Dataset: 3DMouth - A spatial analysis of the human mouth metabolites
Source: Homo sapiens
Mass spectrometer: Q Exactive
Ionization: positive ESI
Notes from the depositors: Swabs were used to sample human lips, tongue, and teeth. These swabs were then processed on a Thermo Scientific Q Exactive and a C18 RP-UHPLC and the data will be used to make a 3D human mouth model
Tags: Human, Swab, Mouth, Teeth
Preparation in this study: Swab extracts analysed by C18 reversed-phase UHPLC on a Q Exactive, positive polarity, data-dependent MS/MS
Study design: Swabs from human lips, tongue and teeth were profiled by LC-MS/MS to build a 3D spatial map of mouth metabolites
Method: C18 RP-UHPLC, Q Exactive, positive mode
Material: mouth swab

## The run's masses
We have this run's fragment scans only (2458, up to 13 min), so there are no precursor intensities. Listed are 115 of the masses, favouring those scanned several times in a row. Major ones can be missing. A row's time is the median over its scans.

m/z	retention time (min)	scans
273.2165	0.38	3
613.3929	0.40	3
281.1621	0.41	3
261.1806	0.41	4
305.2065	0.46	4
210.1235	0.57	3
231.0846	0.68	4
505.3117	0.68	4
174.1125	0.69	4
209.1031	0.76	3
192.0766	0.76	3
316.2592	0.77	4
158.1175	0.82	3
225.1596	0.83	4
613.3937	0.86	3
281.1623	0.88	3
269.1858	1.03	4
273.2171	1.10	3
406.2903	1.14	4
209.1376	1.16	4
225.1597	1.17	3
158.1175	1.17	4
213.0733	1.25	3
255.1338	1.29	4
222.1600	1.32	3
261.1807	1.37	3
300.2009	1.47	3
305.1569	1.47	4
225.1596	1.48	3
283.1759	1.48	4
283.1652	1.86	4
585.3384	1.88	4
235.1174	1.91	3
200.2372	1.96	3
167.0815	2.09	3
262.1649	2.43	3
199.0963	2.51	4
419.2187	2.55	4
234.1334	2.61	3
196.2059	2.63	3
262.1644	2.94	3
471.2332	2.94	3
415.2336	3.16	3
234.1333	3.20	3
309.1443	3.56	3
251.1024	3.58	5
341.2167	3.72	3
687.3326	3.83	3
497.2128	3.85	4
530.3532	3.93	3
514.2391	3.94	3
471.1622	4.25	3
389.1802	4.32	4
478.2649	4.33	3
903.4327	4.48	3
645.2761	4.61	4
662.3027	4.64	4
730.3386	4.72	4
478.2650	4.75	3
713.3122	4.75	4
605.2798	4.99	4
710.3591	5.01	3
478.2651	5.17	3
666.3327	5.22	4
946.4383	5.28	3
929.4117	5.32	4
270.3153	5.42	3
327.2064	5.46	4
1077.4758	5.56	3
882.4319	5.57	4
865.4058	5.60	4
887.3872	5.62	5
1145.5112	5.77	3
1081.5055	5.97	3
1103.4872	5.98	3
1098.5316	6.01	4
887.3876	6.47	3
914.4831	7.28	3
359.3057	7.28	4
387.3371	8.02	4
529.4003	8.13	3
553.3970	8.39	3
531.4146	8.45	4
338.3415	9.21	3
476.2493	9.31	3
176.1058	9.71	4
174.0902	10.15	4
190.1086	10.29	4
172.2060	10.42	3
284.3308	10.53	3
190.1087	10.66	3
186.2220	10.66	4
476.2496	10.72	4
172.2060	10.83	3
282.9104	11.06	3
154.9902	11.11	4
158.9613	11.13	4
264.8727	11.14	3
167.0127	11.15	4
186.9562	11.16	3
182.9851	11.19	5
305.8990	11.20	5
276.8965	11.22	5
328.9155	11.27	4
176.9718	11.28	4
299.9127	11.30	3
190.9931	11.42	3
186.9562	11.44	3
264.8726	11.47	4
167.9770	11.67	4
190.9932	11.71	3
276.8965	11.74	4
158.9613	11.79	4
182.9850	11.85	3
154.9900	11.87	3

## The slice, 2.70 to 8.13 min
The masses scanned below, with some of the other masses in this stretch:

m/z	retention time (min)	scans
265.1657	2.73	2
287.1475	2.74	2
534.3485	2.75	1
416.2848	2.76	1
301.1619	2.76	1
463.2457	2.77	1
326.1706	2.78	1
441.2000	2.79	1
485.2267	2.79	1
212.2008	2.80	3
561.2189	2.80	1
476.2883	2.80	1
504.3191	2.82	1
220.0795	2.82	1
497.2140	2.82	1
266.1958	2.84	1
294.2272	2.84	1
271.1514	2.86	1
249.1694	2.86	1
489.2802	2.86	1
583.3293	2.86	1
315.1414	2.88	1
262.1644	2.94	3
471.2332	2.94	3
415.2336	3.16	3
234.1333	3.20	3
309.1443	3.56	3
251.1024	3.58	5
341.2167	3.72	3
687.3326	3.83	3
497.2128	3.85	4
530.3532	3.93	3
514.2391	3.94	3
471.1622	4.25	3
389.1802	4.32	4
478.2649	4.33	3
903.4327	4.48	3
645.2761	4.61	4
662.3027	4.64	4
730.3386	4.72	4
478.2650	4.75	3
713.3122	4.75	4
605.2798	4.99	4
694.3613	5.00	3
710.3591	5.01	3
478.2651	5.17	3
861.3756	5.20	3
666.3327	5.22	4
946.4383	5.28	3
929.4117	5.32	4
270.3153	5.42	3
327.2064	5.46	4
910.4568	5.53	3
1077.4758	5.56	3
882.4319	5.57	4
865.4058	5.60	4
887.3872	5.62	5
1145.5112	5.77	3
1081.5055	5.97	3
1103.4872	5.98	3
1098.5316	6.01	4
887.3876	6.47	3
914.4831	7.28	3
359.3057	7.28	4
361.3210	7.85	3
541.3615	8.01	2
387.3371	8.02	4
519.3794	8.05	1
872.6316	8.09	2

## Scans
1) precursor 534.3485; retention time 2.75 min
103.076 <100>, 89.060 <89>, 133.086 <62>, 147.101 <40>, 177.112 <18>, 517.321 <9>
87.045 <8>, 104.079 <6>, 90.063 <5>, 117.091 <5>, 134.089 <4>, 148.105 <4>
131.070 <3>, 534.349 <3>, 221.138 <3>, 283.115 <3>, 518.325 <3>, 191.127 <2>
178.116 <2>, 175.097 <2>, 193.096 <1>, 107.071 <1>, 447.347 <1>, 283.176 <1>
Likely COCCOCCOCCOCCOCCOCCOCCOCCOCCOCCOCCO (C23H48O12, [M+NH4]+). Confidence 0.77.
Fragment ions: 87.045 C4H7O2+; 89.060 C4H9O2+; 103.076 C5H11O2+ (*CCOCCOC); 117.091 C6H13O2+; 133.086 C6H13O3+; 147.101 C7H15O3+ (*CCOCCOCCOC); 177.112 C8H17O4+; 517.321 C23H49O12+ loss of NH3; 534.349 precursor
Possible structures for C23H48O12 [M+NH4]+ (probability): COCCOCCOCCOCCOCCOCCOCCOCCOCCOCCOCCO, p=0.77; other, p=0.23

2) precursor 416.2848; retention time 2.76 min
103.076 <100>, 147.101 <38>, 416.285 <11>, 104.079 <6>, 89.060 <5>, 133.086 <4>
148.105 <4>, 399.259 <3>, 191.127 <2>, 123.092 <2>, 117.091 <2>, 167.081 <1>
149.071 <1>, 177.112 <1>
Likely COCCOCCOCCOCCOCCOCCOCCOCCOC (C18H38O9, [M+NH4]+). Confidence 0.79.
Fragment ions: 89.060 C4H9O2+ (*COCCOC); 103.076 C5H11O2+ (*CCOCCOC); 147.101 C7H15O3+ (*CCOCCOCCOC); 416.285 precursor
Possible structures for C18H38O9 [M+NH4]+ (probability): COCCOCCOCCOCCOCCOCCOCCOCCOC, p=0.79; other, p=0.21

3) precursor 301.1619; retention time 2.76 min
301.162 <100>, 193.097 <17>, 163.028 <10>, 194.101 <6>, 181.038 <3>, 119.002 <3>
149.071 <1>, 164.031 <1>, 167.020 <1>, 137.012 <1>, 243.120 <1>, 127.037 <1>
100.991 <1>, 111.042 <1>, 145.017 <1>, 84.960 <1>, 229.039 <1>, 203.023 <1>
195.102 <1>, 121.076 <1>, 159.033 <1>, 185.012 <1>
Ion formula C13H26NaO6+; adduct and structure open. This ion alone may not settle the call.

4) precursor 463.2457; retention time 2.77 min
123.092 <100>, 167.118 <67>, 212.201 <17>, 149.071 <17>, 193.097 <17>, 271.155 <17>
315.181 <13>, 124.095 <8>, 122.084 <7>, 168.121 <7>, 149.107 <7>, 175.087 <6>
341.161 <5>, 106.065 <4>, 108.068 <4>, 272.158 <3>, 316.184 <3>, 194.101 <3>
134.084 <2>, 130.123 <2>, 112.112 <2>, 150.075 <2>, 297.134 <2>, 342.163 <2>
Ion C25H31N6O3+, likely [M+H]+ of C25H30N6O3; structure open. Confidence 0.87.
Fragment ions: 106.065 C7H8N+; 123.092 C7H11N2+; 149.071 C8H9N2O+; 149.107 C9H13N2+; 167.118 C9H15N2O+; 175.087 C10H11N2O+; 193.097 C10H13N2O2+; 315.181 C17H23N4O2+ loss of C8H8N2O; 341.161 C18H21N4O3+ loss of C7H10N2

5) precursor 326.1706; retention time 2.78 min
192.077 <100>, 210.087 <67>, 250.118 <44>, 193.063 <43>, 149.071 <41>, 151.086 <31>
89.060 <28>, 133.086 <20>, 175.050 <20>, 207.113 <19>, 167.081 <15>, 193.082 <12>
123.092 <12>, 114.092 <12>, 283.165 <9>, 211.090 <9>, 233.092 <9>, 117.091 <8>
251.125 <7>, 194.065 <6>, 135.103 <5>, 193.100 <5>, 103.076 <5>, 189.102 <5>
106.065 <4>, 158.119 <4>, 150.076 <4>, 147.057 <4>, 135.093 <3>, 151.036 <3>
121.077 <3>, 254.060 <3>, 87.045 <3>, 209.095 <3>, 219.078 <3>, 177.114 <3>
Tentative composition C15H24N3O5+. Confidence 0.65.
Fragment ions: 89.060 C4H9O2+; 103.076 C5H11O2+; 106.065 C7H8N+; 114.092 C6H12NO+; 117.091 C6H13O2+; 123.092 C7H11N2+; 133.086 C6H13O3+ loss of C9H11N3O2; 135.103 C6H15O3+ loss of C9H9N3O2; 149.071 C8H9N2O+ loss of C7H15NO4; 151.086 C8H11N2O+ loss of C7H13NO4; 167.081 C8H11N2O2+ loss of C7H13NO3; 175.050 C9H7N2O2+; 189.102 C11H13N2O+ loss of C4H11NO4; 192.077 C9H10N3O2+ loss of C6H14O3; 193.063 C9H9N2O3+ loss of C6H15NO2; 193.100 C10H13N2O2+ loss of C5H11NO3; 207.113 C11H15N2O2+ loss of C4H9NO3; 210.087 C9H12N3O3+ loss of C6H12O2; 233.092 C12H13N2O3+; 250.118 C12H16N3O3+ loss of C3H8O2; 283.165 C14H23N2O4+ loss of HNCO

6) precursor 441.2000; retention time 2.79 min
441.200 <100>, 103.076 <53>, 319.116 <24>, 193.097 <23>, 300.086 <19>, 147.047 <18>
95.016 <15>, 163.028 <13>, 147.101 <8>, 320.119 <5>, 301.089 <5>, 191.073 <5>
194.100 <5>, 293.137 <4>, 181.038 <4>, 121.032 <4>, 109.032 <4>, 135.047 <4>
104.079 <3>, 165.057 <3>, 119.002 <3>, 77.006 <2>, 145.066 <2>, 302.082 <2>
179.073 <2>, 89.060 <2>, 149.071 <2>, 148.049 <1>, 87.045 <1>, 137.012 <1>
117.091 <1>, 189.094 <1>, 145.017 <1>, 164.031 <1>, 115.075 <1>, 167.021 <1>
Ion C23H26N6NaO2+, likely [M+Na]+ of C23H26N6O2; structure open. This ion alone may not settle the call. Confidence 0.85.
Fragment ions: 103.076 C5H11O2+; 145.066 C10H9O+; 181.038 C9H6N2NaO+; 293.137 C15H18N4NaO+ loss of C8H8N2O; 319.116 C16H16N4NaO2+ loss of C7H10N2; 441.200 precursor

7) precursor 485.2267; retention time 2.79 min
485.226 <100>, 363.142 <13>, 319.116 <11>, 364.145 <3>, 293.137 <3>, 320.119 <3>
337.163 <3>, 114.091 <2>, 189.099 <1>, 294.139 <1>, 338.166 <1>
Comes out with scan 4, and together they fit one molecule, C25H30N6O3, as [M+H]+ there and [M+Na]+ here. So this ion is probably C25H30N6NaO3+.
Fragment ions: 114.091 C6H12NO+; 337.163 C17H22N4NaO2+ loss of C8H8N2O; 363.142 C18H20N4NaO3+ loss of C7H10N2; 485.226 precursor

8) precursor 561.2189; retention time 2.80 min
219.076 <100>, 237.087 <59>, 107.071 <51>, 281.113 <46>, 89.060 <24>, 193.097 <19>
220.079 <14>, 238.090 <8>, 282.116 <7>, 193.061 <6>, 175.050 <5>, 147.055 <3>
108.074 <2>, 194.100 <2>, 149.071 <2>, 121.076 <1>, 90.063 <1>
Fragments with one fitting formula: 107.071 C4H11O3+, 89.060 C4H9O2+.

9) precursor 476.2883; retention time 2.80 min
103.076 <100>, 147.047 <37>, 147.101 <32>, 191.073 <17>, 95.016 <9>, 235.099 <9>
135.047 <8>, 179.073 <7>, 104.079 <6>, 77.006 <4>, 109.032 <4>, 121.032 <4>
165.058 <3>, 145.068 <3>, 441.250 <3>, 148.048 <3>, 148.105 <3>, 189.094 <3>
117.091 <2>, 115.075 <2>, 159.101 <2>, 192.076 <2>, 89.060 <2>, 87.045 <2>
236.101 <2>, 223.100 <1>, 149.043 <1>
Tentative composition C20H46NO9S+. Confidence 0.69.
Fragment ions: 95.016 C2H7O2S+; 103.076 C5H11O2+; 135.047 C5H11O2S+; 147.047 C6H11O2S+; 147.101 C7H15O3+; 179.073 C7H15O3S+; 191.073 C8H15O3S+

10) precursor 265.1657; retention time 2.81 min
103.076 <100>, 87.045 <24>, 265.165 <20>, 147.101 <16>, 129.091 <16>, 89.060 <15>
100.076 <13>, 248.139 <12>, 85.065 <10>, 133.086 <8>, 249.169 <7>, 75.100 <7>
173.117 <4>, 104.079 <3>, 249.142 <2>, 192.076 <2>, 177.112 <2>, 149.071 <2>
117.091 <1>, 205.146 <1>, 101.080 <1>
Tentative composition C13H21N4O2+. This scan alone may not settle the call. Confidence 0.72.
Fragment ions: 85.065 C5H9O+ loss of C8H12N4O; 87.045 C4H7O2+ loss of C9H14N4; 100.076 C5H10NO+ loss of C8H11N3O; 103.076 C5H11O2+ loss of C8H10N4; 129.091 C7H13O2+ loss of C6H8N4; 248.139 C13H18N3O2+ loss of NH3; 265.165 precursor

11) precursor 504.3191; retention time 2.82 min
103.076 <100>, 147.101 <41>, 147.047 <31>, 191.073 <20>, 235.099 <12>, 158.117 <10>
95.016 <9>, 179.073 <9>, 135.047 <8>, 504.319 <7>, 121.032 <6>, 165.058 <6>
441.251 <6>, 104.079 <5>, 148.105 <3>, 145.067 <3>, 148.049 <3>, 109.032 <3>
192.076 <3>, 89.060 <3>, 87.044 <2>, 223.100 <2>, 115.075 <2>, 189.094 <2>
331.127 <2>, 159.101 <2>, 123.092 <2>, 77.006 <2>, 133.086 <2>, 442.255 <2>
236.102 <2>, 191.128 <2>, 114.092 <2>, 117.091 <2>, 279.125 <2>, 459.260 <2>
Tentative composition C25H46NO9+. The call may need more than this one scan. Confidence 0.53.
Fragment ions: 103.076 C5H11O2+; 147.101 C7H15O3+; 158.117 C8H16NO2+; 235.099 C13H15O4+; 441.251 C23H37O8+; 504.319 precursor

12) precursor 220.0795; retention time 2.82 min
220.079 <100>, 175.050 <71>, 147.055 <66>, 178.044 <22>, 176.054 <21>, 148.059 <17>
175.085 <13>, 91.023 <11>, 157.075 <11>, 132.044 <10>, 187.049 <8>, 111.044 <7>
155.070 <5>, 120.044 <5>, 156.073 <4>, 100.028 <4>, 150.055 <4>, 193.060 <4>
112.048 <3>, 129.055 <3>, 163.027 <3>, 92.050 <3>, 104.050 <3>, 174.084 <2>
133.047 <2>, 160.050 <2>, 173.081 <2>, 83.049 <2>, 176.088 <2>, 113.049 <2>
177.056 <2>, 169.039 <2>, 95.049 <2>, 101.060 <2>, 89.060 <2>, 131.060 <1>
Ion formula C11H11N2O3+; adduct and structure open. The selected precursor is its M+1 isotope peak. Confidence 0.96.

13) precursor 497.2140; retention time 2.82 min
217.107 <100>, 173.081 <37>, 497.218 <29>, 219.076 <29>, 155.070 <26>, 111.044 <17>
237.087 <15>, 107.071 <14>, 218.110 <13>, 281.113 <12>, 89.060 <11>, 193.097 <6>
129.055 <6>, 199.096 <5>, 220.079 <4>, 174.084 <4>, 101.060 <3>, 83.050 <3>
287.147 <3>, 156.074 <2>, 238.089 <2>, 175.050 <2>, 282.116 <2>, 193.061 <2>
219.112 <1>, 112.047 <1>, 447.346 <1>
Likely magnesium adduct ion: MgC17H37N4O9S+. This scan alone may not settle the call. Confidence 0.75.

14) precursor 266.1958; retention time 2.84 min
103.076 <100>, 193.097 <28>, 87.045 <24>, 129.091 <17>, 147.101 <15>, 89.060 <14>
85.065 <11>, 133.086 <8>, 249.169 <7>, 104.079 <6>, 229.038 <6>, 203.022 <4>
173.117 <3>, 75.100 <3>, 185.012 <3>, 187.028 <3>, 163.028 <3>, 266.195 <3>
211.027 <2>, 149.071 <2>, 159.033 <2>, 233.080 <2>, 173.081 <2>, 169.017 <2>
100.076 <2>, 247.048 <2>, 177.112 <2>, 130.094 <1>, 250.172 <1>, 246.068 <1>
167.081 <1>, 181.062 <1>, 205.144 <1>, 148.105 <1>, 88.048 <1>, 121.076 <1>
Tentative composition C12H28NO5+. Confidence 0.55.
Fragment ions: 85.065 C5H9O+; 87.045 C4H7O2+; 89.060 C4H9O2+ loss of C8H19NO3; 103.076 C5H11O2+ loss of C7H17NO3; 129.091 C7H13O2+; 133.086 C6H13O3+ loss of C6H15NO2; 147.101 C7H15O3+ loss of C5H13NO2; 249.169 C12H25O5+ loss of NH3; 266.195 precursor
Possible structures for C12H24O5 [M+NH4]+ (probability): 3-[2-[2-[2-(2-methoxyethoxy)ethoxy]ethoxy]ethoxy]prop-1-ene, C=CCOCCOCCOCCOCCOC, p=0.28; other, p=0.72

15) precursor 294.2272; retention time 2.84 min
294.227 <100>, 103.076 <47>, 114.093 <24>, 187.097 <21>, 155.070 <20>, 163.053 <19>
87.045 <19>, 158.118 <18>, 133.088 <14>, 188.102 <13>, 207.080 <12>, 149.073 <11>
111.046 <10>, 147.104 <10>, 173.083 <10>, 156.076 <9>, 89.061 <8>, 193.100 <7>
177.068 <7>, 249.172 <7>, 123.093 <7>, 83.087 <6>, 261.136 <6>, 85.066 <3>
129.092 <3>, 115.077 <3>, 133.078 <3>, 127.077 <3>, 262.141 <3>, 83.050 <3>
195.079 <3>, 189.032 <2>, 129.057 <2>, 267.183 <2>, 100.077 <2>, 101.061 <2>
Tentative composition C14H32NO5+. This scan alone may not settle the call. Confidence 0.81.
Fragment ions: 83.050 C5H7O+; 83.087 C6H11+; 85.066 C5H9O+; 87.045 C4H7O2+; 89.061 C4H9O2+; 103.076 C5H11O2+ loss of C9H21NO3; 111.046 C6H7O2+; 115.077 C6H11O2+; 127.077 C7H11O2+; 129.057 C6H9O3+; 129.092 C7H13O2+; 133.088 C6H13O3+ loss of C8H19NO2; 147.104 C7H15O3+ loss of C7H17NO2; 158.118 C8H16NO2+; 249.172 C12H25O5+ loss of C2H7N; 294.227 precursor

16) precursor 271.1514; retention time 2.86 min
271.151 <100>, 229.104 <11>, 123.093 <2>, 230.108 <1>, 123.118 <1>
Ion C12H24NaO5+, likely [M+Na]+ of C12H24O5; structure open. This ion alone may not settle the call. Confidence 0.81.
Fragment ions: 123.118 C9H15+; 229.104 C9H18NaO5+ loss of C3H6; 271.151 precursor

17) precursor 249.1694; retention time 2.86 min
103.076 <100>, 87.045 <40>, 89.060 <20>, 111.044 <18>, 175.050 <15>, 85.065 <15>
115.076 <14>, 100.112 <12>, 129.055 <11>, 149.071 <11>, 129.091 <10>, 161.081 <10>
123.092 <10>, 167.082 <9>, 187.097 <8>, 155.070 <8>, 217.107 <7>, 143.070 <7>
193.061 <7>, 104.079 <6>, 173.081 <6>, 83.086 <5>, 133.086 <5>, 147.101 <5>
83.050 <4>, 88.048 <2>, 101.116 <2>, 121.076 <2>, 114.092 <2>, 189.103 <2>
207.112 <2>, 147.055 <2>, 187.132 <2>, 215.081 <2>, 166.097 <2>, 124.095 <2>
Appears at about the same time as scan 16, and together they fit one molecule, C12H24O5, as [M+Na]+ there and [M+H]+ here. That would make the ion C12H25O5+.
Fragment ions: 83.086 C6H11+ loss of C6H14O5; 85.065 C5H9O+ loss of C7H16O4; 87.045 C4H7O2+ loss of C8H18O3; 89.060 C4H9O2+ loss of C8H16O3; 103.076 C5H11O2+ loss of C7H14O3; 111.044 C6H7O2+; 115.076 C6H11O2+ loss of C6H14O3; 129.055 C6H9O3+; 129.091 C7H13O2+ loss of C5H12O3; 133.086 C6H13O3+ loss of C6H12O2; 147.101 C7H15O3+ loss of C5H10O2; 161.081 C7H13O4+ loss of C5H12O; 187.097 C9H15O4+

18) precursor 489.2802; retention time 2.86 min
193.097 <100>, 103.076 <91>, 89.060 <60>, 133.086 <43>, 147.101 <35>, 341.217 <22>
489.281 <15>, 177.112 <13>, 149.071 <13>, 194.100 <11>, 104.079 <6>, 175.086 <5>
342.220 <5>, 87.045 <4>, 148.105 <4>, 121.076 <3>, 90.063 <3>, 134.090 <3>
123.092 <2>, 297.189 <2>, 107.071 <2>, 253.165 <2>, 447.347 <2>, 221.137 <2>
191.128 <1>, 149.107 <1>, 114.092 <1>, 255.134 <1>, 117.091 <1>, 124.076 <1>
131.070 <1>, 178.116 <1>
Ion C23H41N2O9+, likely [M+H]+ of C23H40N2O9; structure open. Confidence 0.83.
Fragment ions: 87.045 C4H7O2+; 89.060 C4H9O2+; 103.076 C5H11O2+; 133.086 C6H13O3+; 147.101 C7H15O3+; 149.071 C8H9N2O+; 175.086 C10H11N2O+; 177.112 C8H17O4+; 193.097 C10H13N2O2+; 341.217 C15H33O8+ loss of C8H8N2O; 489.281 precursor

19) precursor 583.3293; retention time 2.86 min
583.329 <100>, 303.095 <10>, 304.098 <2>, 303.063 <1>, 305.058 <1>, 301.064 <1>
[M+Na]+ of C25H52O13; best candidate, uncertain: COCCOCCOCCOCCOCCOCCOCCOCCOCCOCCOCCOCCO. This ion alone may not settle the call. Confidence 0.65.
Fragment ions: 303.095 C9H19O11+; 583.329 precursor

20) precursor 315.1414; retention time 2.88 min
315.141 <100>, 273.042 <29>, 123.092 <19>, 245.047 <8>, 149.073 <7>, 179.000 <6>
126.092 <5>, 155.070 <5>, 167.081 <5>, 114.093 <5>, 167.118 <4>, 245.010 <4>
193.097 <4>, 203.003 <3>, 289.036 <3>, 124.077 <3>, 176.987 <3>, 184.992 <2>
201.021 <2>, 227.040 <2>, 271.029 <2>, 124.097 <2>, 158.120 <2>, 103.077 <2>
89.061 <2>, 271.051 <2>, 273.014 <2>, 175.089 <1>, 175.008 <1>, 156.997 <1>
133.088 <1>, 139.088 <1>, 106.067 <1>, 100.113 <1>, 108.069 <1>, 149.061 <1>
Fragments with one fitting formula: 158.120 C8H16NO2+, 89.061 C4H9O2+.

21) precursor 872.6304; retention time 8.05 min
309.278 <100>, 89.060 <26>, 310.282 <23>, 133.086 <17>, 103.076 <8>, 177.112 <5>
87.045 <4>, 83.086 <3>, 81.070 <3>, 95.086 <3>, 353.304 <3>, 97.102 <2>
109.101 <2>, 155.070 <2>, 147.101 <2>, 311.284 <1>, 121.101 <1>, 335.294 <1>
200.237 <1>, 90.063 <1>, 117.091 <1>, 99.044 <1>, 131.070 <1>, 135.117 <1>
Ion C44H90NO15+, likely [M+NH4]+ of C44H86O15; structure open. Confidence 0.83.
Fragment ions: 89.060 C4H9O2+; 103.076 C5H11O2+; 133.086 C6H13O3+; 177.112 C8H17O4+; 309.278 C20H37O2+
Possible structures for C44H86O15 [M+NH4]+ (probability): CCCCCCCCC=CCCCCCCCC(=O)OCCOCCOCCOCCOCCOCCOCCOCCOCCOCCOCCOCCOCCO (in silico), p=0.21; other, p=0.79

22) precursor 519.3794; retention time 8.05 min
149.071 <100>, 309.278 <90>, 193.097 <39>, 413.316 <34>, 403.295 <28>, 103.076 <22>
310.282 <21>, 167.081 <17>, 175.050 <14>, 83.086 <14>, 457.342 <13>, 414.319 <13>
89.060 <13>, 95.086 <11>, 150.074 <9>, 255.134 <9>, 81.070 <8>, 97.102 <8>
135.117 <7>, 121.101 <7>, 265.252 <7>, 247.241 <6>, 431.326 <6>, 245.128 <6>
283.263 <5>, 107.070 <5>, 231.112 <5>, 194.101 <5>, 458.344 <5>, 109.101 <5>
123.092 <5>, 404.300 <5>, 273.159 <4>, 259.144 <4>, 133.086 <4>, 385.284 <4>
Fragments with one fitting formula: 107.070 C4H11O3+, 97.102 C7H13+, 89.060 C4H9O2+, 83.086 C6H11+, 81.070 C6H9+. Tentative formulas, best first: C30H51N2O5+ 0.36.

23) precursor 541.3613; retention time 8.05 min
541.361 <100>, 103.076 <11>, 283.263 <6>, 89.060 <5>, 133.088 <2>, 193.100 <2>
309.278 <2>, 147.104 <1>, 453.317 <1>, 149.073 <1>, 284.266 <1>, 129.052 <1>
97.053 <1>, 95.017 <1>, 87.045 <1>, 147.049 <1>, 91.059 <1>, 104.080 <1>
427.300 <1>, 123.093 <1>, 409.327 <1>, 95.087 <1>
Tentative composition C26H53O11+. The call may need more than this one scan. Confidence 0.52.
Fragment ions: 87.045 C4H7O2+; 89.060 C4H9O2+; 95.087 C7H11+; 103.076 C5H11O2+; 133.088 C6H13O3+; 147.104 C7H15O3+; 193.100 C15H13+; 283.263 C18H35O2+; 541.361 precursor

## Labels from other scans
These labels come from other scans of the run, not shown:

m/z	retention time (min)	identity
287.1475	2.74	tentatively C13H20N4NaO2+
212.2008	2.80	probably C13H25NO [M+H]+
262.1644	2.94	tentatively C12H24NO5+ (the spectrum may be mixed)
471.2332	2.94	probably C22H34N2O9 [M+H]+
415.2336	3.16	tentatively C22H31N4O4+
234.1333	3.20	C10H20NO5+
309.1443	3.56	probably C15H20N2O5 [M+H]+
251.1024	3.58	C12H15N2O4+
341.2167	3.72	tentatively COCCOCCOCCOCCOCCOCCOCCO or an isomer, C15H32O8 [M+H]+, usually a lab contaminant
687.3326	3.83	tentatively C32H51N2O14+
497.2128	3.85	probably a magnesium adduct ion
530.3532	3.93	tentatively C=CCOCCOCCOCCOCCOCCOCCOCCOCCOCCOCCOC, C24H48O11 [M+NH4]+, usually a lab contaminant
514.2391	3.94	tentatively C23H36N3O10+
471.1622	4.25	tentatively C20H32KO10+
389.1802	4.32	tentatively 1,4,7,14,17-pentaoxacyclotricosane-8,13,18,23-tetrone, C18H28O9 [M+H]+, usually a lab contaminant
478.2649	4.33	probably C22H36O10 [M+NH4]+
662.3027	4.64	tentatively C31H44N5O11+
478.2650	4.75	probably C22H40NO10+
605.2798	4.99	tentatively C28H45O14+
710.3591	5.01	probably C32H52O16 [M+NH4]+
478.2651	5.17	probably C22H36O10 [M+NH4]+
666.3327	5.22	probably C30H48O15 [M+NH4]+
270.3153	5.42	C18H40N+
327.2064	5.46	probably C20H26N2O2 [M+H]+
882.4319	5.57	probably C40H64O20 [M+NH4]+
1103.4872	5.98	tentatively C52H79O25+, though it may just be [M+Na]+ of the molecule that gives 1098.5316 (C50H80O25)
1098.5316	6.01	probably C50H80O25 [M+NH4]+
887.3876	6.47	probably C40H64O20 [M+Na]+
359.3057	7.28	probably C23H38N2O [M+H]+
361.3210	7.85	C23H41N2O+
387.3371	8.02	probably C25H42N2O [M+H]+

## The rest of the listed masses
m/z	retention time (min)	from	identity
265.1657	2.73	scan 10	tentatively C13H21N4O2+
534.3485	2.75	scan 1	likely COCCOCCOCCOCCOCCOCCOCCOCCOCCOCCOCCO, C23H48O12 [M+NH4]+, usually a lab contaminant
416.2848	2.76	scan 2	likely COCCOCCOCCOCCOCCOCCOCCOCCOC, C18H38O9 [M+NH4]+, usually a lab contaminant
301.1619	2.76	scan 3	probably C13H26NaO6+
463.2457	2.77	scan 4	probably C25H30N6O3 [M+H]+
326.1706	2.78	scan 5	tentatively C15H24N3O5+
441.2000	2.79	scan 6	probably C23H26N6O2 [M+Na]+
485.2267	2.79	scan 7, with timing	probably [M+Na]+ of the molecule that gives 463.2457 (C25H30N6O3)
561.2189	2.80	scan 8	unassigned
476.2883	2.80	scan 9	tentatively C20H46NO9S+, in a PEG-type series, so probably a contaminant
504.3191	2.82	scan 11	tentatively C25H46NO9+, in a PEG-type series, so probably a contaminant
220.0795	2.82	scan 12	perhaps an isotope peak of C11H11N2O3+
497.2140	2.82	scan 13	probably a magnesium adduct ion
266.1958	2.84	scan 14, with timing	probably [M+NH4]+ of the molecule that gives 249.1694 (C12H24O5), in a PEG-type series, so probably a contaminant
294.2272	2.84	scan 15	tentatively C14H32NO5+, in a PEG-type series, so probably a contaminant
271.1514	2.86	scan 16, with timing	probably [M+Na]+ of the molecule that gives 249.1694 (C12H24O5), in a PEG-type series, so probably a contaminant
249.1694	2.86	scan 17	probably C12H24O5 [M+H]+, in a PEG-type series, so probably a contaminant
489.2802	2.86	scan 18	probably C23H40N2O9 [M+H]+
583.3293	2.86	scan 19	tentatively COCCOCCOCCOCCOCCOCCOCCOCCOCCOCCOCCOCCO, C25H52O13 [M+Na]+, usually a lab contaminant
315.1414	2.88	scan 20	unassigned
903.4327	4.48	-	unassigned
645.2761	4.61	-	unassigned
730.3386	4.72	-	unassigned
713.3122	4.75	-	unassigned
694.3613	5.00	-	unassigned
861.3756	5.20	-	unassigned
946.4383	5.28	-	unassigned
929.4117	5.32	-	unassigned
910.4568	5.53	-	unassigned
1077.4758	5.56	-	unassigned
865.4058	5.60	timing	probably [M+H]+ of the molecule that gives 882.4319 (C40H64O20)
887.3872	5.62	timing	probably [M+Na]+ of the molecule that gives 882.4319 (C40H64O20)
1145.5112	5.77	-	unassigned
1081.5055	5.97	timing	probably [M+H]+ of the molecule that gives 1098.5316 (C50H80O25)
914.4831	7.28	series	likely an ethoxylated polymer, one of a series 44.026 Da apart in neutral mass
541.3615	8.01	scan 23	tentatively C26H53O11+
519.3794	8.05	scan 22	unassigned
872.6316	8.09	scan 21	probably C44H86O15 [M+NH4]+, in a PEG-type series, so probably a contaminant

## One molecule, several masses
- At 2.77 min, 2 masses probably come from one molecule, C25H30N6O3: 463.2457 [M+H]+ and 485.2267 [M+Na]+.
- At 2.86 min, 3 masses probably come from one molecule, C12H24O5, in a PEG-type series, so probably a contaminant: 249.1694 [M+H]+, 271.1514 [M+Na]+ and 266.1958 [M+NH4]+.
- At 5.57 min, 3 masses probably come from one molecule, C40H64O20: 882.4319 [M+NH4]+, 865.4058 [M+H]+ and 887.3872 [M+Na]+.
- At 6.01 min, 2 masses probably come from one molecule, C50H80O25: 1098.5316 [M+NH4]+ and 1081.5055 [M+H]+.